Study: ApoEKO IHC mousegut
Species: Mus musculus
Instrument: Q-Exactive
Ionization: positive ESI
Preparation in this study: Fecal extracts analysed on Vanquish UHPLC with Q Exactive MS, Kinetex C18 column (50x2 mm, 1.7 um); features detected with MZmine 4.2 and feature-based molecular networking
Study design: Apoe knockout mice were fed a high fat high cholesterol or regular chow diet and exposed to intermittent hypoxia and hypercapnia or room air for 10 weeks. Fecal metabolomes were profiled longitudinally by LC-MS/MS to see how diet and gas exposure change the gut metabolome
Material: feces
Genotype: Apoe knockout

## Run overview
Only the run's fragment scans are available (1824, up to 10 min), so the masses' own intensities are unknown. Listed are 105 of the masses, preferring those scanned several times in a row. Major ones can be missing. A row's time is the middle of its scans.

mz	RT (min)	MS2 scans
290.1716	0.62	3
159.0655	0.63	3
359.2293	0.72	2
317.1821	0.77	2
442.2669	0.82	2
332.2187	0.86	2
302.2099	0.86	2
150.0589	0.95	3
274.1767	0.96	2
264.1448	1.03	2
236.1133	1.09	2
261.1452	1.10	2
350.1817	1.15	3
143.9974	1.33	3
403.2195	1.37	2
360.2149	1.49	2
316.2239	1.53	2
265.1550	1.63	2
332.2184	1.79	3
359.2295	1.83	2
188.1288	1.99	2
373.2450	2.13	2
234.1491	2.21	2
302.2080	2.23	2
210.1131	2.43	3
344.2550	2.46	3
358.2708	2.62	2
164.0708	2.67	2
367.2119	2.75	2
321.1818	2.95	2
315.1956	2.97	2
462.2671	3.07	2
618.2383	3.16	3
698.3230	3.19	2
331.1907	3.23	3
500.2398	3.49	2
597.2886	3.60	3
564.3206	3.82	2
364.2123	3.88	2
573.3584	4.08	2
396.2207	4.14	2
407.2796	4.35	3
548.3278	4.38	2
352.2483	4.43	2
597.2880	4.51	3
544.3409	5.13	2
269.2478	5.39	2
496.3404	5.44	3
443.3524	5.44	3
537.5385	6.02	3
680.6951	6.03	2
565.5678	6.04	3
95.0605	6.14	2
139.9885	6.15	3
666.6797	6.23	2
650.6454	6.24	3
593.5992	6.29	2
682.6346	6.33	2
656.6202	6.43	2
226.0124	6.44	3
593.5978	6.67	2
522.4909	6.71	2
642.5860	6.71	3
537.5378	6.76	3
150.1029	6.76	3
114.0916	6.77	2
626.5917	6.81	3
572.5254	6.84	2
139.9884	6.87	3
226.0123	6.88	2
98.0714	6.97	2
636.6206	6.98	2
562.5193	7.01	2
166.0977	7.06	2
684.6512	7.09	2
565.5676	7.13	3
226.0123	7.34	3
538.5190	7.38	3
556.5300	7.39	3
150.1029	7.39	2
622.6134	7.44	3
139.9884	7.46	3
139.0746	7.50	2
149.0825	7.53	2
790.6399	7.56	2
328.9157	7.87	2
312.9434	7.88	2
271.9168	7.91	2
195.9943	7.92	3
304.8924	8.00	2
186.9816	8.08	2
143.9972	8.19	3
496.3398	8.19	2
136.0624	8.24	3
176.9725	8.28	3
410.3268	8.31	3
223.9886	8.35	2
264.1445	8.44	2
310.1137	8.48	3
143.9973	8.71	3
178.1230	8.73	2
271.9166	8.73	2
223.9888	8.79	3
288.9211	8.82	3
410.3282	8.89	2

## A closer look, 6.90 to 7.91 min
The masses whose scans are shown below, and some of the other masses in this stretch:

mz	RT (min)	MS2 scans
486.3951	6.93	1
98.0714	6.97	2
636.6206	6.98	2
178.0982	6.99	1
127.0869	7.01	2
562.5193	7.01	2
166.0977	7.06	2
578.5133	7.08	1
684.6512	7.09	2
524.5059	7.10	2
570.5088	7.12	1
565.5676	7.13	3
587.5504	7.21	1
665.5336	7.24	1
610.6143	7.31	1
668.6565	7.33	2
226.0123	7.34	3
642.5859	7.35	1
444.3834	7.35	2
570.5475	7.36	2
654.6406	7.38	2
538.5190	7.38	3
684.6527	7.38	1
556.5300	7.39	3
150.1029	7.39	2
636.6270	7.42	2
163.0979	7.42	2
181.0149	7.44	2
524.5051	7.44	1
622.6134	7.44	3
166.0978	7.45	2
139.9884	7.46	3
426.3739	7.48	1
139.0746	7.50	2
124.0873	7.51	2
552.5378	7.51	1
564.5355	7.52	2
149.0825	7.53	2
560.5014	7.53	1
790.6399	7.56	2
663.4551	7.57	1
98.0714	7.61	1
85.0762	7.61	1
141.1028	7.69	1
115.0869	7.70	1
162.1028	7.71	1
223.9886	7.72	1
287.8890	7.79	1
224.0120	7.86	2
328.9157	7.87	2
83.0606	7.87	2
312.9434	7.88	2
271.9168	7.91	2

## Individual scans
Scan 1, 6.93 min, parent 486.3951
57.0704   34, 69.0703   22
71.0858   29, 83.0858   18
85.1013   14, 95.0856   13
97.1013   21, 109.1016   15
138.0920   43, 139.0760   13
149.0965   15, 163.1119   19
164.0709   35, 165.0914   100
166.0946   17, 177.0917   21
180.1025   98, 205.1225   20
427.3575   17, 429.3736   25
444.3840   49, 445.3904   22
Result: Ion formula C31H52NO3+; adduct and structure open.
Fragment ions: 57.0704 = C4H9+ | 69.0703 = C5H9+ | 71.0858 = C5H11+ | 83.0858 = C6H11+ | 85.1013 = C6H13+ | 95.0856 = C7H11+ | 97.1013 = C7H13+ | 109.1016 = C8H13+ | 138.0920 = C8H12NO+ | 139.0760 = C8H11O2+ | 149.0965 = C10H13O+ | 163.1119 = C11H15O+ | 164.0709 = C9H10NO2+ | 165.0914 = C10H13O2+ | 177.0917 = C11H13O2+ | 180.1025 = C10H14NO2+ | 205.1225 = C13H17O2+ | 427.3575 = C29H47O2+ (loss of C2H5NO) | 429.3736 = C29H49O2+ (loss of C2H3NO) | 444.3840 = C29H50NO2+ (loss of C2H2O) | 445.3904 = C29H51NO2+•

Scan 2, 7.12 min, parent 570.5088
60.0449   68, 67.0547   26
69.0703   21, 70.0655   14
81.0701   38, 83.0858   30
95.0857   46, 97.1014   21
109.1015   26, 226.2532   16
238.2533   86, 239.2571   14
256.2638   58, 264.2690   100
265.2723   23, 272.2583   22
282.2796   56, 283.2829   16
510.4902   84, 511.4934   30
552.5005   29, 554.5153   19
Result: Best ion formula, uncertain: C34H68NO5+.
Candidates for C34H67NO5 [M+H]+, with the chance of each: CCCCCCCCCCCCCCC(OC(C)=O)C(=O)NC(CO)C(O)CCCCCCCCCCCCC (in silico) 0.11 | other 0.89
Fragment ions: 60.0449 = C2H6NO+ | 67.0547 = C5H7+ | 69.0703 = C5H9+ | 70.0655 = C4H8N+ | 81.0701 = C6H9+ | 83.0858 = C6H11+ | 95.0857 = C7H11+ | 97.1014 = C7H13+ | 109.1015 = C8H13+ | 226.2532 = C15H32N+ | 238.2533 = C16H32N+ | 256.2638 = C16H34NO+ | 264.2690 = C18H34N+ | 272.2583 = C16H34NO2+ | 282.2796 = C18H36NO+ | 510.4902 = C32H64NO3+ (loss of C2H4O2) | 552.5005 = C34H66NO4+ (loss of H2O)

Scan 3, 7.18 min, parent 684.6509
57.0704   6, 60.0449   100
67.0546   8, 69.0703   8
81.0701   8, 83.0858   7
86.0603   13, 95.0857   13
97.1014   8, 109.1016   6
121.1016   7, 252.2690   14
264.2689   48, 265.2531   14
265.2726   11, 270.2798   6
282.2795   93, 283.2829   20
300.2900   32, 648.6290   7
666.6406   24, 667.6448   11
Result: Ion formula C42H86NO5+; adduct and structure open.
Fragment ions: 57.0704 = C4H9+ | 60.0449 = C2H6NO+ | 67.0546 = C5H7+ | 69.0703 = C5H9+ | 81.0701 = C6H9+ | 83.0858 = C6H11+ | 86.0603 = C4H8NO+ | 95.0857 = C7H11+ | 97.1014 = C7H13+ | 109.1016 = C8H13+ | 121.1016 = C9H13+ | 252.2690 = C17H34N+ | 264.2689 = C18H34N+ | 265.2531 = C18H33O+ | 270.2798 = C17H36NO+ | 282.2795 = C18H36NO+ | 300.2900 = C18H38NO2+ | 648.6290 = C42H82NO3+ (loss of 2 H2O) | 666.6406 = C42H84NO4+ (loss of H2O)

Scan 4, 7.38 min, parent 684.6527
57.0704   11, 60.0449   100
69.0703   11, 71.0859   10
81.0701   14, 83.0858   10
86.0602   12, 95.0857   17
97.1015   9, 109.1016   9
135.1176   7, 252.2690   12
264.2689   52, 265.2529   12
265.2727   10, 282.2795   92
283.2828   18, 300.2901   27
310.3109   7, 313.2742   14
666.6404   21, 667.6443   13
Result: Ion formula C42H86NO5+; adduct and structure open.
Fragment ions: 57.0704 = C4H9+ | 60.0449 = C2H6NO+ | 69.0703 = C5H9+ | 71.0859 = C5H11+ | 81.0701 = C6H9+ | 83.0858 = C6H11+ | 86.0602 = C4H8NO+ | 95.0857 = C7H11+ | 97.1015 = C7H13+ | 109.1016 = C8H13+ | 135.1176 = C10H15+ | 252.2690 = C17H34N+ | 264.2689 = C18H34N+ | 265.2529 = C18H33O+ | 282.2795 = C18H36NO+ | 300.2901 = C18H38NO2+ | 310.3109 = C20H40NO+ | 313.2742 = C19H37O3+ | 666.6404 = C42H84NO4+ (loss of H2O)

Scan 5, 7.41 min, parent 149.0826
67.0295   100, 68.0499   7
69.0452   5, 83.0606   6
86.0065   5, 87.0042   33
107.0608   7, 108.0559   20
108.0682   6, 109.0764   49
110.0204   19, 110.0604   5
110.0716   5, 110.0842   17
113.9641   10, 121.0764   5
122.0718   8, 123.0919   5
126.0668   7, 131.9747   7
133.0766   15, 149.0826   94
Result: Ion formula C7H9N4+; adduct and structure open.
Candidates for C7H8N4 [M+H]+, with the chance of each: (2,6-dimethylpyrimidin-4-yl)cyanamide, Cc1cc(NC#N)nc(C)n1 0.07 | 5,7-dimethyl-[1,2,4]triazolo[1,5-a]pyrimidine, Cc1cc(C)n2ncnc2n1 0.03 | other 0.90
Fragment ions: 67.0295 = C3H3N2+ (loss of C4H6N2) | 68.0499 = C4H6N+ (loss of C3H3N3) | 69.0452 = C3H5N2+ (loss of C4H4N2) | 83.0606 = C4H7N2+ (loss of C3H2N2) | 107.0608 = C6H7N2+ (loss of CH2N2) | 108.0559 = C5H6N3+ (loss of C2H3N) | 109.0764 = C6H9N2+ (loss of CN2) | 110.0716 = C5H8N3+ (loss of C2HN) | 122.0718 = C6H8N3+ (loss of HCN) | 149.0826 = C7H9N4+ precursor

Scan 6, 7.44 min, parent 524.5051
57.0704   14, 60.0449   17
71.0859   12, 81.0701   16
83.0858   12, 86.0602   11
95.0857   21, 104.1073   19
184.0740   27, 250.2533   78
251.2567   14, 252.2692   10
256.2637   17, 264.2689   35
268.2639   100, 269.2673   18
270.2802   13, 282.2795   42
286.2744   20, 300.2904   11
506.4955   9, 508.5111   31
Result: [M+H]+ of Cer 33:1;O2, C33H65NO3 (rule-based lipid annotation). Sum composition; the individual chains are not resolved.
Fragment ions: 57.0704 = C4H9+ | 60.0449 = C2H6NO+ | 71.0859 = C5H11+ | 81.0701 = C6H9+ | 83.0858 = C6H11+ | 86.0602 = C4H8NO+ | 95.0857 = C7H11+ | 250.2533 = C17H32N+ | 252.2692 = C17H34N+ | 256.2637 = C16H34NO+ | 264.2689 = C18H34N+ | 268.2639 = C17H34NO+ | 270.2802 = C17H36NO+ | 282.2795 = C18H36NO+ | 286.2744 = C17H36NO2+ | 300.2904 = C18H38NO2+ | 506.4955 = C33H64NO2+ (loss of H2O)

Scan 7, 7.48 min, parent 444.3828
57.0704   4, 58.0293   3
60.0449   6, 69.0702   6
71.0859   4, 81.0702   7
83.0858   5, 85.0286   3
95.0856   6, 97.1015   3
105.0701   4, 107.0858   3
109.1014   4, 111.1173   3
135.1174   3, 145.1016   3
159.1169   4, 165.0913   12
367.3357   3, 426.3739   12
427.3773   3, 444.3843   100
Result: C29H50NO2+; most likely C29H49NO2 as [M+H]+. No structure assigned. Likely class: Steroids and steroid derivatives.
Fragment ions: 57.0704 = C4H9+ | 58.0293 = C2H4NO+ | 60.0449 = C2H6NO+ | 69.0702 = C5H9+ | 71.0859 = C5H11+ | 81.0702 = C6H9+ | 83.0858 = C6H11+ | 85.0286 = C4H5O2+ | 95.0856 = C7H11+ | 97.1015 = C7H13+ | 105.0701 = C8H9+ | 107.0858 = C8H11+ | 109.1014 = C8H13+ | 111.1173 = C8H15+ | 135.1174 = C10H15+ | 145.1016 = C11H13+ | 159.1169 = C12H15+ | 165.0913 = C10H13O2+ | 367.3357 = C27H43+ (loss of C2H7NO2) | 426.3739 = C29H48NO+ (loss of H2O) | 444.3843 = C29H50NO2+ precursor

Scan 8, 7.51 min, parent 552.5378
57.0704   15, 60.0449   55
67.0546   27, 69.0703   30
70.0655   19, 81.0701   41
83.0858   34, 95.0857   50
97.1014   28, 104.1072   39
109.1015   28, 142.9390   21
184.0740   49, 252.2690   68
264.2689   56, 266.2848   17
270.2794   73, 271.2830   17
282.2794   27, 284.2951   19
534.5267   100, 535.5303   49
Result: Lipid: Cer 18:1;O2/17:0 (C35H69NO3, [M+H]+).
Fragment ions: 57.0704 = C4H9+ | 60.0449 = C2H6NO+ | 67.0546 = C5H7+ | 69.0703 = C5H9+ | 70.0655 = C4H8N+ | 81.0701 = C6H9+ | 83.0858 = C6H11+ | 95.0857 = C7H11+ | 97.1014 = C7H13+ | 109.1015 = C8H13+ | 252.2690 = C17H34N+ | 264.2689 = C18H34N+ | 266.2848 = C18H36N+ | 270.2794 = C17H36NO+ | 282.2794 = C18H36NO+ | 284.2951 = C18H38NO+ | 534.5267 = C35H68NO2+ (loss of H2O)

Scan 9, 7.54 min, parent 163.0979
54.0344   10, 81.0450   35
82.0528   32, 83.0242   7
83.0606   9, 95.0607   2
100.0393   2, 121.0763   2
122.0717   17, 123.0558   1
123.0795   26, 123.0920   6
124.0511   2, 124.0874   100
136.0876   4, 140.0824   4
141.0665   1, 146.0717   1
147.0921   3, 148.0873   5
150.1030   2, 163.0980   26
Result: Ion formula C8H11N4+; adduct and structure open.
Fragment ions: 54.0344 = C3H4N+ | 81.0450 = C4H5N2+ (loss of C4H6N2) | 83.0606 = C4H7N2+ (loss of C4H4N2) | 122.0717 = C6H8N3+ (loss of C2H3N) | 123.0795 = C6H9N3+• | 123.0920 = C7H11N2+ (loss of CN2) | 124.0874 = C6H10N3+ (loss of C2HN) | 163.0980 = C8H11N4+ precursor

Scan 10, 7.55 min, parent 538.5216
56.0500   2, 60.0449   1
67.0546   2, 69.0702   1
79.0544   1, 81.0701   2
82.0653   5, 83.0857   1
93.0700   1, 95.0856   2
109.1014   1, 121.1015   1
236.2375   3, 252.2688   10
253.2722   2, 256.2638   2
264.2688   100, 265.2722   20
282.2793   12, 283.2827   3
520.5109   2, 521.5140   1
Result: ceramide; Cer 18:1;O2/16:0; C34H67NO3; [M+H]+.
Fragment ions: 82.0653 = C5H8N+ | 252.2688 = C17H34N+ | 264.2688 = C18H34N+ | 282.2793 = C18H36NO+

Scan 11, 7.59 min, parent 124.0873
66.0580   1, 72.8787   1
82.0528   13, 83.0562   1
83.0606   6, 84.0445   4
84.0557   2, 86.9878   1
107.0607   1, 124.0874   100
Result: Ion formula C6H10N3+; adduct and structure open.
Fragment ions: 83.0606 = C4H7N2+ (loss of C2H3N) | 84.0557 = C3H6N3+ (loss of C3H4) | 107.0607 = C6H7N2+ (loss of NH3) | 124.0874 = C6H10N3+ precursor

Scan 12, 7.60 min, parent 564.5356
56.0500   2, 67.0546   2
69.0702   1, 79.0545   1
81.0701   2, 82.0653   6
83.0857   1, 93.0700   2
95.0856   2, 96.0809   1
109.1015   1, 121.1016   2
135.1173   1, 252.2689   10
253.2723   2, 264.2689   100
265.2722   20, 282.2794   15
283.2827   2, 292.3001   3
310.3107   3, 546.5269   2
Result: Lipid: Cer 18:1;O2/18:1 (C36H69NO3, [M+H]+).
Fragment ions: 82.0653 = C5H8N+ | 252.2689 = C17H34N+ | 264.2689 = C18H34N+ | 282.2794 = C18H36NO+

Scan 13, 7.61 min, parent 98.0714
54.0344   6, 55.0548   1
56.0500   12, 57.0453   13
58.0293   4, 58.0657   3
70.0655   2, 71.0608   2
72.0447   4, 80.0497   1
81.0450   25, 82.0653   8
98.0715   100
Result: Ion formula C4H8N3+; adduct and structure open.
Fragment ions: 54.0344 = C3H4N+ (loss of CH4N2) | 56.0500 = C3H6N+ (loss of CH2N2) | 57.0453 = C2H5N2+ (loss of C2H3N) | 58.0657 = C3H8N+ (loss of CN2) | 71.0608 = C3H7N2+ (loss of HCN) | 81.0450 = C4H5N2+ (loss of NH3) | 98.0715 = C4H8N3+ precursor

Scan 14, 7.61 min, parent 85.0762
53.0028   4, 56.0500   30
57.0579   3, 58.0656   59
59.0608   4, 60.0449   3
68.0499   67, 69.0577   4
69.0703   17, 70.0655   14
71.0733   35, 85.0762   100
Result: Ion formula C4H9N2+; adduct and structure open.
Fragment ions: 56.0500 = C3H6N+ (loss of CH3N) | 58.0656 = C3H8N+ (loss of HCN) | 59.0608 = C2H7N2+ (loss of C2H2) | 68.0499 = C4H6N+ (loss of NH3) | 85.0762 = C4H9N2+ precursor

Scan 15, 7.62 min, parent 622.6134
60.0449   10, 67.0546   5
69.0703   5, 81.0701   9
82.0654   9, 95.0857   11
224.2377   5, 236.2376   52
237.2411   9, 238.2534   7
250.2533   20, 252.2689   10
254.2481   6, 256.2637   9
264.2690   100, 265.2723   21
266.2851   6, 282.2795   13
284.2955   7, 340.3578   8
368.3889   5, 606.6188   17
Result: Fragments are those of a ceramide. Mass fits Cer 40:1;O2, C40H79NO3, as [M+H]+.
Fragment ions: 60.0449 = C2H6NO+ | 67.0546 = C5H7+ | 69.0703 = C5H9+ | 81.0701 = C6H9+ | 82.0654 = C5H8N+ | 95.0857 = C7H11+ | 224.2377 = C15H30N+ | 236.2376 = C16H30N+ | 238.2534 = C16H32N+ | 250.2533 = C17H32N+ | 252.2689 = C17H34N+ | 254.2481 = C16H32NO+ | 256.2637 = C16H34NO+ | 264.2690 = C18H34N+ | 266.2851 = C18H36N+ | 282.2795 = C18H36NO+ | 284.2955 = C18H38NO+ | 340.3578 = C22H46NO+ | 368.3889 = C24H50NO+

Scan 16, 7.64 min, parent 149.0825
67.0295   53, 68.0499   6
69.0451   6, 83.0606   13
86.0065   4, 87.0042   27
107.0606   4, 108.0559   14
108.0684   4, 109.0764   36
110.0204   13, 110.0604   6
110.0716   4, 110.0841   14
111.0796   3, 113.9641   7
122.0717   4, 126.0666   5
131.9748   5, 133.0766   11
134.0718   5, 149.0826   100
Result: Ion formula C7H9N4+; adduct and structure open.
Candidates for C7H8N4 [M+H]+, with the chance of each: (2,6-dimethylpyrimidin-4-yl)cyanamide, Cc1cc(NC#N)nc(C)n1 0.07 | 5,7-dimethyl-[1,2,4]triazolo[1,5-a]pyrimidine, Cc1cc(C)n2ncnc2n1 0.03 | other 0.90
Fragment ions: 67.0295 = C3H3N2+ (loss of C4H6N2) | 68.0499 = C4H6N+ (loss of C3H3N3) | 69.0451 = C3H5N2+ (loss of C4H4N2) | 83.0606 = C4H7N2+ (loss of C3H2N2) | 107.0606 = C6H7N2+ (loss of CH2N2) | 108.0559 = C5H6N3+ (loss of C2H3N) | 109.0764 = C6H9N2+ (loss of CN2) | 110.0716 = C5H8N3+ (loss of C2HN) | 122.0717 = C6H8N3+ (loss of HCN) | 149.0826 = C7H9N4+ precursor

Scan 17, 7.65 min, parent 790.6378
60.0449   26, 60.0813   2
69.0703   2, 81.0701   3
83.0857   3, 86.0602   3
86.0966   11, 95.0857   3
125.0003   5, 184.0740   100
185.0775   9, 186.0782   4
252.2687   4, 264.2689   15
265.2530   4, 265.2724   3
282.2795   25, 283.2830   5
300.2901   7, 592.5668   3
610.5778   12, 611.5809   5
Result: Fragments are those of a phosphatidylcholine. Mass fits PC 36:0, C44H88NO8P, as [M+H]+.
Fragment ions: 60.0449 = C2H6NO+ | 86.0966 = C5H12N+ | 125.0003 = C2H6O4P+ | 184.0740 = C5H15NO4P+ | 264.2689 = C18H34N+ | 282.2795 = C18H36NO+ | 300.2901 = C18H38NO2+ | 610.5778 = C38H76NO4+

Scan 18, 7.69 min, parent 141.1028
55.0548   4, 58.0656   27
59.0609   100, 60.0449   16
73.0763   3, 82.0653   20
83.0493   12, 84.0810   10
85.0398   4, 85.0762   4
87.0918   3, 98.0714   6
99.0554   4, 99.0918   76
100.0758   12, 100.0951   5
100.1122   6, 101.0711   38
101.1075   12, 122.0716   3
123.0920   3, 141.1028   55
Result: Ion formula C7H13N2O+; adduct and structure open.
Fragment ions: 55.0548 = C4H7+ (loss of C3H6N2O) | 58.0656 = C3H8N+ (loss of C4H5NO) | 59.0609 = C2H7N2+ (loss of C5H6O) | 60.0449 = C2H6NO+ (loss of C5H7N) | 82.0653 = C5H8N+ (loss of C2H5NO) | 83.0493 = C5H7O+ (loss of C2H6N2) | 84.0810 = C5H10N+ (loss of C2H3NO) | 99.0918 = C5H11N2+ (loss of C2H2O) | 100.0758 = C5H10NO+ (loss of C2H3N) | 101.0711 = C4H9N2O+ (loss of C3H4) | 141.1028 = C7H13N2O+ precursor

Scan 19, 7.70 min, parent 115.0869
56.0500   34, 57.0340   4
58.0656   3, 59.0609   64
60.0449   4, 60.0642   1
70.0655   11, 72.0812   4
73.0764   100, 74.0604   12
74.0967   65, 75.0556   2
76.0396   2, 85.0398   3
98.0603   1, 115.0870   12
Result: C5H11N2O+; most likely C5H10N2O as [M+H]+. No structure assigned.
Fragment ions: 56.0500 = C3H6N+ (loss of C2H5NO) | 57.0340 = C3H5O+ (loss of C2H6N2) | 59.0609 = C2H7N2+ (loss of C3H4O) | 60.0449 = C2H6NO+ (loss of C3H5N) | 70.0655 = C4H8N+ (loss of CH3NO) | 73.0764 = C3H9N2+ (loss of C2H2O) | 74.0604 = C3H8NO+ (loss of C2H3N) | 115.0870 = C5H11N2O+ precursor

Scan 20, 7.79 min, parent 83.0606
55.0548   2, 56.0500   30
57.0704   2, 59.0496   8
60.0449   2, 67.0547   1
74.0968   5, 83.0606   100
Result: C4H7N2+; most likely C4H6N2 as [M+H]+. No structure assigned. Likely class: Azoles.
Candidates for C4H6N2 [M+H]+, with the chance of each: Fomepizole, Cc1cn[nH]c1 0.37 | 4-methylimidazole, Cc1cnc[nH]1 0.06 | other 0.57
Fragment ions: 56.0500 = C3H6N+ (loss of HCN) | 83.0606 = C4H7N2+ precursor

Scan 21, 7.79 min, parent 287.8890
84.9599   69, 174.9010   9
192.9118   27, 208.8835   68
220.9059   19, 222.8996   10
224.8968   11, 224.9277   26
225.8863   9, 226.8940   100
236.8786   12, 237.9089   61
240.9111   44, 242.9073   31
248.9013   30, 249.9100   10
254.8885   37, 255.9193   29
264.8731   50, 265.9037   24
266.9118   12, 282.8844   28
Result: Reads as inorganic or metal-containing ion.

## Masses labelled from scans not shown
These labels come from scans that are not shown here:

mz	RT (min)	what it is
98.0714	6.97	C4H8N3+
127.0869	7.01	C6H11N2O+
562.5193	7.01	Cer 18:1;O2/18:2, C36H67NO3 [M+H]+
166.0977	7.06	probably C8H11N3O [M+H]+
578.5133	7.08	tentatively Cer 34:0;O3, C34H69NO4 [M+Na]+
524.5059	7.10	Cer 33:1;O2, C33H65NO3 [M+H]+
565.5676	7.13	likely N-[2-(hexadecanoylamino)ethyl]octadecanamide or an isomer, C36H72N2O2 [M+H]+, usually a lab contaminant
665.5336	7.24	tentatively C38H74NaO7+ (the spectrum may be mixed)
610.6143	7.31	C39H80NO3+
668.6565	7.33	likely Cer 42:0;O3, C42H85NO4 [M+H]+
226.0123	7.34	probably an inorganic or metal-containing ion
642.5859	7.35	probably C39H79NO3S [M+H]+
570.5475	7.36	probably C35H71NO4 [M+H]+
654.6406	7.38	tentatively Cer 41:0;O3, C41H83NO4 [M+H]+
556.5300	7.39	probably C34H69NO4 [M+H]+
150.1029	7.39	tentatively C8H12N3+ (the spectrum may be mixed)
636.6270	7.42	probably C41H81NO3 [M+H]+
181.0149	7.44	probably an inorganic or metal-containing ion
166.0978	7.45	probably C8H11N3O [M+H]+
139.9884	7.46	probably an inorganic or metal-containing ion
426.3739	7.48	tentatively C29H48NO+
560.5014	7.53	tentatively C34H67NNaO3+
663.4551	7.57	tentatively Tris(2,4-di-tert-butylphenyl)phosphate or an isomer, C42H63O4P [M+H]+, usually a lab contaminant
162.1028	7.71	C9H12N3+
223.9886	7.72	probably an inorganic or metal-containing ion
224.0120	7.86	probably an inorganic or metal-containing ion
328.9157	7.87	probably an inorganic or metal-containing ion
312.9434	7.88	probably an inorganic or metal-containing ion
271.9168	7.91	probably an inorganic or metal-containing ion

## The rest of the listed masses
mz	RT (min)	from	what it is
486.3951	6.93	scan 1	C31H52NO3+
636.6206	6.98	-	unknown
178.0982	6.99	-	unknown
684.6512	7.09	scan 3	C42H86NO5+
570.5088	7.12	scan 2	tentatively C34H68NO5+
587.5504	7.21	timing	probably [M+Na]+ of the molecule that gives 565.5676 (likely N-[2-(hexadecanoylamino)ethyl]octadecanamide or an isomer), usually a lab contaminant
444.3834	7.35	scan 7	probably C29H49NO2 [M+H]+
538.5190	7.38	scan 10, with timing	Cer 18:1;O2/16:0, C34H67NO3 [M+H]+, though it may just be [M+H-H2O]+ of the molecule that gives 556.5300 (C34H69NO4)
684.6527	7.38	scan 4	C42H86NO5+
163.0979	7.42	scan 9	C8H11N4+
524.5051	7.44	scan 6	Cer 33:1;O2, C33H65NO3 [M+H]+
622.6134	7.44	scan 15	Cer 40:1;O2, C40H79NO3 [M+H]+
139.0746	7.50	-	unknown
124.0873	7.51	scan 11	C6H10N3+
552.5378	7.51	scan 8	Cer 18:1;O2/17:0, C35H69NO3 [M+H]+
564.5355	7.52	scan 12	Cer 18:1;O2/18:1, C36H69NO3 [M+H]+
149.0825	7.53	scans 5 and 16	C7H9N4+
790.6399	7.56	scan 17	PC 36:0, C44H88NO8P [M+H]+
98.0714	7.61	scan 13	C4H8N3+
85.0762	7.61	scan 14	C4H9N2+
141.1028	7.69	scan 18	C7H13N2O+
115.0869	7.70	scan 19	probably C5H10N2O [M+H]+
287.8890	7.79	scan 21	probably an inorganic or metal-containing ion
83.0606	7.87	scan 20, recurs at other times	probably C4H6N2 [M+H]+ (perhaps background, or a peak's tail)

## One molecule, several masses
- At 7.13 min, 2 masses probably come from one molecule, likely N-[2-(hexadecanoylamino)ethyl]octadecanamide or an isomer (C36H72N2O2), usually a lab contaminant: 565.5676 [M+H]+ and 587.5504 [M+Na]+.